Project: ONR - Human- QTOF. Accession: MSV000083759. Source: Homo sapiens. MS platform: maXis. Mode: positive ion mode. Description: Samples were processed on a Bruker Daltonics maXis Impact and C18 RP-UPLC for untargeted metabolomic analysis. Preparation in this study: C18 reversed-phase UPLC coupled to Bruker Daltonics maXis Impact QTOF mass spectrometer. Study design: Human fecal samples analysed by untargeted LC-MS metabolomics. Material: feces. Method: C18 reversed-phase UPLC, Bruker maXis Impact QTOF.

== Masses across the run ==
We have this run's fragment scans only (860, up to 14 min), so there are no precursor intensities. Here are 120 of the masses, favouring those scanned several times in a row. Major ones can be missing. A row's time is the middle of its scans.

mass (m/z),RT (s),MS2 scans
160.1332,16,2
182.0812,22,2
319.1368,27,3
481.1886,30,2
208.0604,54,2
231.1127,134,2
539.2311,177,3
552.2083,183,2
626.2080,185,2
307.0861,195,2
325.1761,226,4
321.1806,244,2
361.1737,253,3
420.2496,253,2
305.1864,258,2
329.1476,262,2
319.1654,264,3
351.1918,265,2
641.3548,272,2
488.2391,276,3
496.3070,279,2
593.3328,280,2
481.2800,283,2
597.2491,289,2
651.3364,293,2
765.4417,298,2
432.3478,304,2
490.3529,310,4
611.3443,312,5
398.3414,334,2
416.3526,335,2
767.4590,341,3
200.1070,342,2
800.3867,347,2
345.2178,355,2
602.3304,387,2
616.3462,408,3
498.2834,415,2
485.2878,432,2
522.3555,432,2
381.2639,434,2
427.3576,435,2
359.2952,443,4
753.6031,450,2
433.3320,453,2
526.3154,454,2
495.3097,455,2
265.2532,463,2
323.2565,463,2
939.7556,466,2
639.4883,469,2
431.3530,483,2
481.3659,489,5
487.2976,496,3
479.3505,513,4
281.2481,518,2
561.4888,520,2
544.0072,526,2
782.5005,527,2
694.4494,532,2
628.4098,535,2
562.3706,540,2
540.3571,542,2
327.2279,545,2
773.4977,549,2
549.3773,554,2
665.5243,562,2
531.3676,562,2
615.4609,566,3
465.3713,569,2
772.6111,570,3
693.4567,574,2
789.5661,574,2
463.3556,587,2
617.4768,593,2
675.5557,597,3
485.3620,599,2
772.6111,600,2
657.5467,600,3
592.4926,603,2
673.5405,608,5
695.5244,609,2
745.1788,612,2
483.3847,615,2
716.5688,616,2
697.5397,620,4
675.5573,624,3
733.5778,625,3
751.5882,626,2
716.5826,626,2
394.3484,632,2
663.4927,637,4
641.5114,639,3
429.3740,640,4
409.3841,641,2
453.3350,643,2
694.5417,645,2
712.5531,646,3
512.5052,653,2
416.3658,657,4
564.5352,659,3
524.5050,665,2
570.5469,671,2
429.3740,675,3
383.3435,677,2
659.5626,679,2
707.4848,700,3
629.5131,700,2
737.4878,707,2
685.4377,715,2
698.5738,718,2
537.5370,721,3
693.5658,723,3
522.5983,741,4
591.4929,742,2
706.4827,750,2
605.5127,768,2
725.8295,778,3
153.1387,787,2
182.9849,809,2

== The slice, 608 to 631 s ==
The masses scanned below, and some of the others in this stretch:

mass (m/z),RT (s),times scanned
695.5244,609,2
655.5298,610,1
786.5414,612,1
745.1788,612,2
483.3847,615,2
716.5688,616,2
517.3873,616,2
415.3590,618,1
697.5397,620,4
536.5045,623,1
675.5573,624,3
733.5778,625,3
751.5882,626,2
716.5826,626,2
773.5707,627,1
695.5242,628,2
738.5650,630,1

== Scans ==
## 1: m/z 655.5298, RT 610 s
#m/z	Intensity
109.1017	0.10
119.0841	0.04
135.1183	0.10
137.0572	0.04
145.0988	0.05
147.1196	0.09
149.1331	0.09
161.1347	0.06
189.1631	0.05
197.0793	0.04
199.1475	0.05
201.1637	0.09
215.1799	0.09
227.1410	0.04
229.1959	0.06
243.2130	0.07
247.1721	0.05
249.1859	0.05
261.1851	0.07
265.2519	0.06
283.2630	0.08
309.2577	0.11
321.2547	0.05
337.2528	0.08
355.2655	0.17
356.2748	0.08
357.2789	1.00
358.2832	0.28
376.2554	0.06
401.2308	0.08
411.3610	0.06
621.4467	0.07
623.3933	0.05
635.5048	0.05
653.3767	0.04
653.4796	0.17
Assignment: Tentative composition C42H71O5+. Confidence 0.86.
Chance of each structure for C42H70O5 [M+H]+: 0.37 CCCCCC=CCC=CCCCCCCCC(=O)OC1CCC2(C)C(CCC3C2CC(O)C2(C)C(C(C)CCC(=O)O)CCC32)C1 | 0.63 other
Peak formulas, by exact mass: 109.1017 C8H13+ | 149.1331 C11H17+ | 189.1631 C14H21+ | 199.1475 C15H19+ | 201.1637 C15H21+ | 215.1799 C16H23+ | 229.1959 C17H25+ | 249.1859 C16H25O2+ | 261.1851 C17H25O2+ | 265.2519 C18H33O+ | 283.2630 C18H35O2+ | 309.2577 C23H33+ | 337.2528 C24H33O+ | 357.2789 C24H37O2+ | 401.2308 C24H33O5+ | 411.3610 C29H47O+

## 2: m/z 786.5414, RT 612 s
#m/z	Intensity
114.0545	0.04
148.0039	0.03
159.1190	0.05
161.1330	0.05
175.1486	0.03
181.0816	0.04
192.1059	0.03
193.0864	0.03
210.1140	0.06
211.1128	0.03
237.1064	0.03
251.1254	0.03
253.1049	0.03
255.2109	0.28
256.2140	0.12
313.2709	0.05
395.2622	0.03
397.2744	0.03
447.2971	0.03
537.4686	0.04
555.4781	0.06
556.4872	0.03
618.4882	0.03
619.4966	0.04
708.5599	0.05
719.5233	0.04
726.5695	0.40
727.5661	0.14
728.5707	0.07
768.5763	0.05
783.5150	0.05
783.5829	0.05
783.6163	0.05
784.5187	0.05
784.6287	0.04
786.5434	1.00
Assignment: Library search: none. No formula scored well. By mass alone: 161.1330 C12H17+, 114.0545 C5H8NO2+.

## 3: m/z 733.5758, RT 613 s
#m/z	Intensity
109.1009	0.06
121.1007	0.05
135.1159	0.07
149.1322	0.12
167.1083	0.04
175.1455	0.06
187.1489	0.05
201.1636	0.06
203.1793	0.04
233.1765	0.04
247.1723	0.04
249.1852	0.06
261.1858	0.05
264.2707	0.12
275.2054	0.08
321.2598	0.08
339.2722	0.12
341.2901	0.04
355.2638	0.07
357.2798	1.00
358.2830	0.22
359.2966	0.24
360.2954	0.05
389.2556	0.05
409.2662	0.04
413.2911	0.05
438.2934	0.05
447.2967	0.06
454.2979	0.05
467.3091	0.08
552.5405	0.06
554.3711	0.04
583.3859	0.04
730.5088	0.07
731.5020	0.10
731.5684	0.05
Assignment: Ion C48H77O5+, likely [M+H]+ of C48H76O5; structure open. Confidence 0.76.
Chance of each structure for C48H76O5 [M+H]+: 0.44 CCC=CCC=CCC=CCC=CCC=CCCCCCCCC(=O)OC1CCC2(C)C(CCC3C2CC(O)C2(C)C(C(C)CCC(=O)O)CCC32)C1 | 0.56 other
Peak formulas, by exact mass: 109.1009 C8H13+ | 121.1007 C9H13+ | 149.1322 C11H17+ | 187.1489 C14H19+ | 201.1636 C15H21+ | 203.1793 C15H23+ | 249.1852 C16H25O2+ | 261.1858 C17H25O2+ | 355.2638 C24H35O2+ | 357.2798 C24H37O2+ | 359.2966 C24H39O2+

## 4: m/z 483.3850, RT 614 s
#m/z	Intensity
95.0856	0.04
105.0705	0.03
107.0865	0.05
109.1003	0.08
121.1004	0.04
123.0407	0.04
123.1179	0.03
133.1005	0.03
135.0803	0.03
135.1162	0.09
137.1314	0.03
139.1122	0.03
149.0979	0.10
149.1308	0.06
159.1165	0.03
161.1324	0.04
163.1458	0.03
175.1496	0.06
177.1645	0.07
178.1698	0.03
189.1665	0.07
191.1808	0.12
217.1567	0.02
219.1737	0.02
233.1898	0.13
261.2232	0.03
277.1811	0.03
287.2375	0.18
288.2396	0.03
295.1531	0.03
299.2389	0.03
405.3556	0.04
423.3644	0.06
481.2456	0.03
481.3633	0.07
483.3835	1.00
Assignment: Tentative composition C32H51O3+. This spectrum alone may not be enough to confirm it. Confidence 0.63.
Peak formulas, by exact mass: 95.0856 C7H11+ | 105.0705 C8H9+ | 107.0865 C8H11+ | 121.1004 C9H13+ | 123.1179 C9H15+ | 133.1005 C10H13+ | 135.0803 C9H11O+ | 135.1162 C10H15+ | 139.1122 C9H15O+ | 159.1165 C12H15+ | 161.1324 C12H17+ | 177.1645 C13H21+ | 219.1737 C15H23O+ | 233.1898 C16H25O+ | 277.1811 C17H25O3+ | 287.2375 C20H31O+ | 423.3644 C30H47O+ (C2H4O2 lost) | 483.3835 C32H51O3+ precursor

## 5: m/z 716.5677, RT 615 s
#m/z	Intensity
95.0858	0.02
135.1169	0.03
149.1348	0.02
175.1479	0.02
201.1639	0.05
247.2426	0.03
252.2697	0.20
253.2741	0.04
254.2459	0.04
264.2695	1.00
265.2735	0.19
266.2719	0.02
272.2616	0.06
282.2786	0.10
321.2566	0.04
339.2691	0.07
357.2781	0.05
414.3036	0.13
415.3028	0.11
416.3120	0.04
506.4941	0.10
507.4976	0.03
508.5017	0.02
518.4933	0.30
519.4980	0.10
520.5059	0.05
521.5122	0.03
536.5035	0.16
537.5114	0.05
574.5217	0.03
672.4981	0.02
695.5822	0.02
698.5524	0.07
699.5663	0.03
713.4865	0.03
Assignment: Ion C40H78NO9+, likely [M+H]+ of C40H77NO9; structure open. Confidence 0.97.
Peak formulas, by exact mass: 201.1639 C15H21+ | 252.2697 C17H34N+ | 264.2695 C18H34N+ | 282.2786 C18H36NO+ | 321.2566 C24H33+ | 339.2691 C24H35O+ | 357.2781 C24H37O2+ | 506.4941 C33H64NO2+ | 518.4933 C34H64NO2+ | 536.5035 C34H66NO3+

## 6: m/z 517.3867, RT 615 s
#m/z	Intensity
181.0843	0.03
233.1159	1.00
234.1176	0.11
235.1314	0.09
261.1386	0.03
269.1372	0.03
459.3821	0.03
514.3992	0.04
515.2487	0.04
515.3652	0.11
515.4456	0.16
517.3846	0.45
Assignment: Ion C30H54NaO5+, likely [M+Na]+ of C30H54O5; structure open. Confidence 0.86.
Peak formulas, by exact mass: 233.1159 C12H18NaO3+ | 235.1314 C12H20NaO3+ | 517.3846 C30H54NaO5+ precursor

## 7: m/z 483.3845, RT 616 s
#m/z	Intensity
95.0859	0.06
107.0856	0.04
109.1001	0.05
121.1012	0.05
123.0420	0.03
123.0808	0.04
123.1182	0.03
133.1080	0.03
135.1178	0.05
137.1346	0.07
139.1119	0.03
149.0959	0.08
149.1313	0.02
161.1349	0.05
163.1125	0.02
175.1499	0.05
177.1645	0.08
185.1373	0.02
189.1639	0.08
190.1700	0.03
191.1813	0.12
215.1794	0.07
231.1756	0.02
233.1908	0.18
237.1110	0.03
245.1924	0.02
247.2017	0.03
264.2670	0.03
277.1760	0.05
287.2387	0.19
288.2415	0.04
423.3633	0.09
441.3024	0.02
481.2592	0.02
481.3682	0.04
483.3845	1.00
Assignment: Ion C32H51O3+, likely [M+H]+ of C32H50O3; structure open. Confidence 0.95. Likely class: Prenol lipids.
Chance of each structure for C32H50O3 [M+H]+: 0.16 CC(=O)OC1CCC2(C)C(CCC3(C)C2C(=O)C=C2C4C(C)C(C)CCC4(C)CCC23C)C1(C)C | 0.09 CC(=O)OC1CCC2(C)C(CCC3(C)C2C(=O)C=C2C4CC(C)(C)CCC4(C)CCC23C)C1(C)C | 0.04 CC(=O)OC1CCC2(C)C3=CC(=O)C4C5CC(C)(C)CCC5(C)CCC4(C)C3(C)CCC2C1(C)C | 0.04 CC(=O)OC1CCC2(C)C(CCC3(C)C2C(=O)C=C2C4C(C(C)C)CCC4(C)CCC23C)C1(C)C | 0.67 other
Peak formulas, by exact mass: 95.0859 C7H11+ | 107.0856 C8H11+ | 121.1012 C9H13+ | 123.0808 C8H11O+ | 135.1178 C10H15+ | 139.1119 C9H15O+ | 149.0959 C10H13O+ | 163.1125 C11H15O+ | 177.1645 C13H21+ | 189.1639 C14H21+ | 215.1794 C16H23+ | 231.1756 C16H23O+ | 233.1908 C16H25O+ | 287.2387 C20H31O+ | 423.3633 C30H47O+ (C2H4O2 lost) | 483.3845 C32H51O3+ precursor

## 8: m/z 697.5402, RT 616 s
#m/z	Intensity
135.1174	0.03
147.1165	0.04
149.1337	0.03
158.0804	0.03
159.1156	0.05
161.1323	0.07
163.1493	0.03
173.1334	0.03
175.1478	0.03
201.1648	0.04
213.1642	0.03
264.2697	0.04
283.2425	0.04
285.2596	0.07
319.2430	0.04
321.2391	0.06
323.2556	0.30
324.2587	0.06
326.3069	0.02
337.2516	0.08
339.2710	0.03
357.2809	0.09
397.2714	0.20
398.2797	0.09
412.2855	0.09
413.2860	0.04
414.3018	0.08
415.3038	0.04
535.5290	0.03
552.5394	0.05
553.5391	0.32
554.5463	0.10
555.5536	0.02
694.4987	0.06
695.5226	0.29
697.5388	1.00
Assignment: Tentative composition C42H74NaO6+. Confidence 0.64.
Chance of each structure for C42H74O6 [M+Na]+: 0.09 CCCCCCC(O)CCCCCCCCCCC(=O)OC1CCC2(C)C(CCC3C2CC(O)C2(C)C(C(C)CCC(=O)O)CCC32)C1 (in silico) | 0.06 CCCCCCC(O)CCCCCCCCCCC(=O)OC1CCC2(C)C(C1)CC(O)C1C2CCC2(C)C(C(C)CCC(=O)O)CCC12 (in silico) | 0.85 other
Peak formulas, by exact mass: 135.1174 C10H15+ | 147.1165 C11H15+ | 161.1323 C12H17+ | 163.1493 C12H19+ | 173.1334 C13H17+ | 175.1478 C13H19+ | 201.1648 C15H21+ | 213.1642 C16H21+ | 283.2425 C21H31+ | 319.2430 C24H31+ | 321.2391 C18H34NaO3+ | 323.2556 C18H36NaO3+ | 357.2809 C24H37O2+ | 397.2714 C24H38NaO3+ | 398.2797 C24H39NaO3+• | 415.3038 C21H44NaO6+ | 697.5388 C42H74NaO6+ precursor

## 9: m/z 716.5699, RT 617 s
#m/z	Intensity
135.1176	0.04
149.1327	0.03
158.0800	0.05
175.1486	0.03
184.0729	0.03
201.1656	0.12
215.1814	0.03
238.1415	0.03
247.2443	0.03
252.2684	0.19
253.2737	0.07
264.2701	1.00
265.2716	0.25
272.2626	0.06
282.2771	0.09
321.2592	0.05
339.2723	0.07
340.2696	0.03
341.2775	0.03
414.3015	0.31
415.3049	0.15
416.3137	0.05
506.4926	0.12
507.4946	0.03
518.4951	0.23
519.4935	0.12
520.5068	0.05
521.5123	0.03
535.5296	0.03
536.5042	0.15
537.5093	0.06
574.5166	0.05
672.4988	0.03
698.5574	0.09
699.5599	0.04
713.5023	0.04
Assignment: Ion C40H78NO9+, likely [M+H]+ of C40H77NO9; structure open. Confidence 0.96. Likely class: Sphingolipids.
Peak formulas, by exact mass: 135.1176 C10H15+ | 252.2684 C17H34N+ | 264.2701 C18H34N+ | 321.2592 C24H33+ | 506.4926 C33H64NO2+ | 518.4951 C34H64NO2+ | 519.4935 C38H63+ | 536.5042 C34H66NO3+ | 698.5574 C40H76NO8+ (H2O lost)

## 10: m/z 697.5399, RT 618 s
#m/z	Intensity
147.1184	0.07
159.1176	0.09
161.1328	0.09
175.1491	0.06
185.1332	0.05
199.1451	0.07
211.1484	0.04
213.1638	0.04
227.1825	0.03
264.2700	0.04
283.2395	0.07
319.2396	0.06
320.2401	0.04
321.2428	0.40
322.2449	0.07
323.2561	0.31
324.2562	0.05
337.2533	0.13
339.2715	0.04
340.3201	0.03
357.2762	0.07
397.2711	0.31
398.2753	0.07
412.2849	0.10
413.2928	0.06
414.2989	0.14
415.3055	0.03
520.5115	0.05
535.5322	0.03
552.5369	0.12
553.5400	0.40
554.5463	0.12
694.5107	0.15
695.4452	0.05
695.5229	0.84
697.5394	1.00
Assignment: Tentative composition C42H74NaO6+. A better scan would help confirm this.

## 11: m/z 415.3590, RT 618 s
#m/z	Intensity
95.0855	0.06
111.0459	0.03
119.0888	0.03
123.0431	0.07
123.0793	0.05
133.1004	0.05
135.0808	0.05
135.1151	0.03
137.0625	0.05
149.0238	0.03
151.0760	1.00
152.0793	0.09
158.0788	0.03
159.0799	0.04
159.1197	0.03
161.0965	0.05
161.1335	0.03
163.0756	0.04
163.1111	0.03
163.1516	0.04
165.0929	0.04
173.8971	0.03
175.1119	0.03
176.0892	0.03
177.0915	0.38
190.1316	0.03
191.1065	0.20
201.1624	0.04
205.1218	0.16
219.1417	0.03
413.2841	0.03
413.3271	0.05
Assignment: Tentative composition C28H47O2+. Confidence 0.87.
Chance of each structure for C28H46O2 [M+H]+: 0.14 CC(C)=CCCC(C)CCCC(C)CCCC1(C)CCc2cc(O)c(C)c(C)c2O1 | 0.13 CC(C)=CCCC(C)CCCC(C)CCCC1(C)CCc2c(C)c(O)cc(C)c2O1 | 0.73 other
Peak formulas, by exact mass: 95.0855 C7H11+ | 133.1004 C10H13+ | 135.0808 C9H11O+ | 151.0760 C9H11O2+ | 161.0965 C11H13O+ | 163.0756 C10H11O2+ | 177.0915 C11H13O2+ | 191.1065 C12H15O2+ | 205.1218 C13H17O2+

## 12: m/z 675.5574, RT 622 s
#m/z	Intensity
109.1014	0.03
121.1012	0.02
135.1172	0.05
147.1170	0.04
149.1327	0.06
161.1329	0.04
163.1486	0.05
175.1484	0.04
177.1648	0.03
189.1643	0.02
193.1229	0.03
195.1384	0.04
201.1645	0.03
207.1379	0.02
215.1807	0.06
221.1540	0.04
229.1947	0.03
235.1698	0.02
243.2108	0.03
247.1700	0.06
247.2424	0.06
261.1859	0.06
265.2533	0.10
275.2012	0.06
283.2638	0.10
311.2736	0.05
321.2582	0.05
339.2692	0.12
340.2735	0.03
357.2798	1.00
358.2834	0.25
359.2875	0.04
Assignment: Composition C42H75O6+; not identified further. Confidence 0.90.
Peak formulas, by exact mass: 135.1172 C10H15+ | 147.1170 C11H15+ | 149.1327 C11H17+ | 163.1486 C12H19+ | 175.1484 C13H19+ | 195.1384 C12H19O2+ | 215.1807 C16H23+ | 221.1540 C14H21O2+ | 247.1700 C16H23O2+ | 247.2424 C18H31+ | 261.1859 C17H25O2+ | 265.2533 C18H33O+ | 275.2012 C18H27O2+ | 283.2638 C18H35O2+ | 311.2736 C23H35+ | 321.2582 C24H33+ | 339.2692 C24H35O+ | 357.2798 C24H37O2+

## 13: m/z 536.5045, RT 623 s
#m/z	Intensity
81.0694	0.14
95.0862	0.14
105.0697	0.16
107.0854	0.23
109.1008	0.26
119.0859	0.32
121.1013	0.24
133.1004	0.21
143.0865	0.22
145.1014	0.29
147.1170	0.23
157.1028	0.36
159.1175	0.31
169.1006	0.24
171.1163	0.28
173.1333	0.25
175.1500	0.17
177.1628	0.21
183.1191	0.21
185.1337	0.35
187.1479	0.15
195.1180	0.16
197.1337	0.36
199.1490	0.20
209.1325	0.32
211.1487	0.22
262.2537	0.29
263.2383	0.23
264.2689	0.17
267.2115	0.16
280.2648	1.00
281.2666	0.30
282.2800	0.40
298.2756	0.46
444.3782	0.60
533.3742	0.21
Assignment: Tentative composition C34H66NO3+. Confidence 0.54.
Peak formulas, by exact mass: 81.0694 C6H9+ | 95.0862 C7H11+ | 105.0697 C8H9+ | 107.0854 C8H11+ | 109.1008 C8H13+ | 119.0859 C9H11+ | 121.1013 C9H13+ | 133.1004 C10H13+ | 143.0865 C11H11+ | 145.1014 C11H13+ | 147.1170 C11H15+ | 159.1175 C12H15+ | 169.1006 C13H13+ | 171.1163 C13H15+ | 173.1333 C13H17+ | 187.1479 C14H19+ | 197.1337 C15H17+ | 199.1490 C15H19+ | 211.1487 C16H19+ | 262.2537 C18H32N+ | 263.2383 C18H31O+ | 264.2689 C18H34N+ | 267.2115 C20H27+ | 280.2648 C18H34NO+ | 282.2800 C18H36NO+ | 298.2756 C18H36NO2+

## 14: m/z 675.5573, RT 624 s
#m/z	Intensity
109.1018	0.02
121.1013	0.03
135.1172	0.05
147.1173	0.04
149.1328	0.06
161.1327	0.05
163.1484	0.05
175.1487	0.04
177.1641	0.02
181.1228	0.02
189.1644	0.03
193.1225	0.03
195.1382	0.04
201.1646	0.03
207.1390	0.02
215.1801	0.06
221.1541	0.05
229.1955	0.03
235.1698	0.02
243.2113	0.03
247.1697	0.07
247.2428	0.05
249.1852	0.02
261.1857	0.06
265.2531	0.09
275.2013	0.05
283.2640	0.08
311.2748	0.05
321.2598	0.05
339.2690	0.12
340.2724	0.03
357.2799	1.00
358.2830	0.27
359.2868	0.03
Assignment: Composition C42H75O6+; not identified further. Confidence 0.90. Likely class: Steroids and steroid derivatives.
Peak formulas, by exact mass: 135.1172 C10H15+ | 149.1328 C11H17+ | 161.1327 C12H17+ | 163.1484 C12H19+ | 195.1382 C12H19O2+ | 215.1801 C16H23+ | 221.1541 C14H21O2+ | 247.1697 C16H23O2+ | 247.2428 C18H31+ | 261.1857 C17H25O2+ | 265.2531 C18H33O+ | 275.2013 C18H27O2+ | 283.2640 C18H35O2+ | 311.2748 C23H35+ | 339.2690 C24H35O+ | 357.2799 C24H37O2+

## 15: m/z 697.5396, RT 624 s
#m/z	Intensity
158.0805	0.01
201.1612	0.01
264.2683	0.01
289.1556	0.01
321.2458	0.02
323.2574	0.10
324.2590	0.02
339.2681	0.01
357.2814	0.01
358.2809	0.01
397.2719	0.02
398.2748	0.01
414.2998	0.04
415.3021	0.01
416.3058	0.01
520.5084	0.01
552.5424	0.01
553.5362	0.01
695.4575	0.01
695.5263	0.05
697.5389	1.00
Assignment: Tentative composition C42H74NaO6+. Confidence 0.54.
Chance of each structure for C42H74O6 [M+Na]+: 0.11 CCCCCCC(O)CCCCCCCCCCC(=O)OC1CCC2(C)C(CCC3C2CC(O)C2(C)C(C(C)CCC(=O)O)CCC32)C1 (in silico) | 0.89 other
Peak formulas, by exact mass: 339.2681 C24H35O+ | 397.2719 C24H38NaO3+ | 553.5362 C39H69O+ | 697.5389 C42H74NaO6+ precursor

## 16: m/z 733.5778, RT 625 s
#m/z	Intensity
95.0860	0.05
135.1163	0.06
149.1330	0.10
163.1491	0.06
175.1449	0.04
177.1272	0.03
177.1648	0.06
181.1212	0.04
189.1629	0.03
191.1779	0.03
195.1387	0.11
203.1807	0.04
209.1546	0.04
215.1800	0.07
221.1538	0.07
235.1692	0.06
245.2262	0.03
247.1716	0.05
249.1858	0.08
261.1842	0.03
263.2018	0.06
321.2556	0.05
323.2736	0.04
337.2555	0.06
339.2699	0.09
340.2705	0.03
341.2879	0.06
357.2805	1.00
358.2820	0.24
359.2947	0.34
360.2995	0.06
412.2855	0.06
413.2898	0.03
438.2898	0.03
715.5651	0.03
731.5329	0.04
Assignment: Tentative composition C48H77O5+. Confidence 0.69.
Chance of each structure: 0.09 CCC=CCC=CCC=CCC=CCC=CCCCCCCCC(=O)OC1CCC2(C)C(CCC3C2CC(O)C2(C)C(C(C)CCC(=O)O)CCC32)C1 as [M+H]+ | 0.08 CC(CCC(=O)O)C1CCC2C3CCC4CC(OC(=O)CCC(C)C5CCC6C7CCC8CC(O)CCC8(C)C7CC(O)C56C)CCC4(C)C3CCC12C as [M+H-H2O]+ | 0.05 CC(CCC(=O)OC1CCC2(C)C(C1)CC(O)C1C2CCC2(C)C(C(C)CCC(=O)O)CCC12)C1CCC2C3C(O)CC4CCCCC4(C)C3CCC12C as [M+H-H2O]+ | 0.05 CC(CCC(=O)OC1CCC2(C)C(CCC3C2CC(O)C2(C)C(C(C)CCC(=O)O)CCC32)C1)C1CCC2C3CCC4CC(O)CCC4(C)C3CCC12C as [M+H-H2O]+ | 0.04 CC(CCC(=O)OC1CCC2(C)C(C1)CC(O)C1C2CCC2(C)C(C(C)CCC(=O)O)CCC12)C1CCC2C3CCC4CC(O)CCC4(C)C3CCC12C as [M+H-H2O]+ (in silico) | 0.69 other
Peak formulas, by exact mass: 95.0860 C7H11+ | 135.1163 C10H15+ | 149.1330 C11H17+ | 163.1491 C12H19+ | 177.1648 C13H21+ | 195.1387 C12H19O2+ | 203.1807 C15H23+ | 215.1800 C16H23+ | 221.1538 C14H21O2+ | 235.1692 C15H23O2+ | 249.1858 C16H25O2+ | 263.2018 C17H27O2+ | 323.2736 C24H35+ | 339.2699 C24H35O+ | 357.2805 C24H37O2+ | 359.2947 C24H39O2+

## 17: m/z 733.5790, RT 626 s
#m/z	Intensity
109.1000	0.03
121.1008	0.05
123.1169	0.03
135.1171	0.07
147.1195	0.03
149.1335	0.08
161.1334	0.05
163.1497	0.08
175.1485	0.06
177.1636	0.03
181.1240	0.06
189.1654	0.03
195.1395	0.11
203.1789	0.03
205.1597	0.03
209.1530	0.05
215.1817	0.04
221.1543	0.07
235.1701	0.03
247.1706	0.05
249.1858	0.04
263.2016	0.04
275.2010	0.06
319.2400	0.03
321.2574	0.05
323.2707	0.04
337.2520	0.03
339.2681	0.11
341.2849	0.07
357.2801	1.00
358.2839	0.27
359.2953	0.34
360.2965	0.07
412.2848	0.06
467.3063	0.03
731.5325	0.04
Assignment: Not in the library, but it fragments like *OC1CCC2(C)C(C1)CC(O)C1C2CCC2(C)C(C(C)CCC(=O)O)CCC12 with * = one 22:6 acyl chain offset by +30.0470 = +C2H6. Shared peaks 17, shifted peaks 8. Likely C48H76O5, observed as [M+H]+. The link is tentative.
Peak formulas, by exact mass: 149.1335 C11H17+ | 161.1334 C12H17+ | 175.1485 C13H19+ | 177.1636 C13H21+ | 203.1789 C15H23+ | 205.1597 C14H21O+ | 221.1543 C14H21O2+ | 235.1701 C15H23O2+ | 247.1706 C16H23O2+ | 249.1858 C16H25O2+ | 275.2010 C18H27O2+ | 339.2681 C24H35O+ | 341.2849 C24H37O+ | 357.2801 C24H37O2+ | 359.2953 C24H39O2+

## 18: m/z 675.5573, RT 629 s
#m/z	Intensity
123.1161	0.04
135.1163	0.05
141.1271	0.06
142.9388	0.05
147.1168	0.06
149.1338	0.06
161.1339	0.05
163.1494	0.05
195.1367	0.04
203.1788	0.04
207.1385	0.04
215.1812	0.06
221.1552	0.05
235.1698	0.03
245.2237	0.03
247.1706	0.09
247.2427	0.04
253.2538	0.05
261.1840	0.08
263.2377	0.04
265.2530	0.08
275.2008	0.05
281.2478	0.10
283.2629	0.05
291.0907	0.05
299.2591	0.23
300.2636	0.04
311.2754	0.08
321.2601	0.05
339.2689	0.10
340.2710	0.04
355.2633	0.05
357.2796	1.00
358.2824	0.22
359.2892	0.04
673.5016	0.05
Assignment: Ion C42H75O6+, likely [M+H]+ of C42H74O6; structure open. Confidence 0.86.
Chance of each structure for C42H74O6 [M+H]+: 0.08 CCCCCCC(O)CCCCCCCCCCC(=O)OC1CCC2(C)C(CCC3C2CC(O)C2(C)C(C(C)CCC(=O)O)CCC32)C1 (in silico) | 0.06 CCCCCCC(O)CCCCCCCCCCC(=O)OC1CCC2(C)C(C1)CC(O)C1C2CCC2(C)C(C(C)CCC(=O)O)CCC12 (in silico) | 0.86 other
Peak formulas, by exact mass: 135.1163 C10H15+ | 141.1271 C9H17O+ | 147.1168 C11H15+ | 207.1385 C13H19O2+ | 247.1706 C16H23O2+ | 253.2538 C17H33O+ | 261.1840 C17H25O2+ | 263.2377 C18H31O+ | 265.2530 C18H33O+ | 275.2008 C18H27O2+ | 281.2478 C18H33O2+ | 283.2629 C18H35O2+ | 299.2591 C18H35O3+ | 339.2689 C24H35O+ | 355.2633 C24H35O2+ | 357.2796 C24H37O2+

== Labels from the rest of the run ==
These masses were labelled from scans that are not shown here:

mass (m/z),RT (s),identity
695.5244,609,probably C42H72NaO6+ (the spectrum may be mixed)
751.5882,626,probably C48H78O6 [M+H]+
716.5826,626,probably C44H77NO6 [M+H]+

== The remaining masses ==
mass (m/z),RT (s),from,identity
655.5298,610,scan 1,tentatively C42H71O5+
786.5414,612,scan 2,not assigned
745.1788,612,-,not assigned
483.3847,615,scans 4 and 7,probably C32H50O3 [M+H]+
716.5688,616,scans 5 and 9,probably C40H77NO9 [M+H]+
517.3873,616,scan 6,probably C30H54O5 [M+Na]+
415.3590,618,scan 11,tentatively C28H47O2+
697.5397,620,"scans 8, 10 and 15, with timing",probably [M+Na]+ of the molecule that gives 675.5573 (C42H74O6)
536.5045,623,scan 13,tentatively C34H66NO3+
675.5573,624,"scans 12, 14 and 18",probably C42H74O6 [M+H]+
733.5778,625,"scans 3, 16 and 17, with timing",probably [M+H-H2O]+ of the molecule that gives 751.5882 (C48H78O6)
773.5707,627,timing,probably [M+Na]+ of the molecule that gives 751.5882 (C48H78O6)
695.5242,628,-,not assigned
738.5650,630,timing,probably [M+Na]+ of the molecule that gives 716.5826 (C44H77NO6)

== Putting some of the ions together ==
- At 624 s, 2 masses probably come from one molecule, C42H74O6: 675.5573 [M+H]+ and 697.5397 [M+Na]+.
- At 626 s, 3 masses probably come from one molecule, C48H78O6: 751.5882 [M+H]+, 773.5707 [M+Na]+ and 733.5778 [M+H-H2O]+.
- At 626 s, 2 masses probably come from one molecule, C44H77NO6: 716.5826 [M+H]+ and 738.5650 [M+Na]+.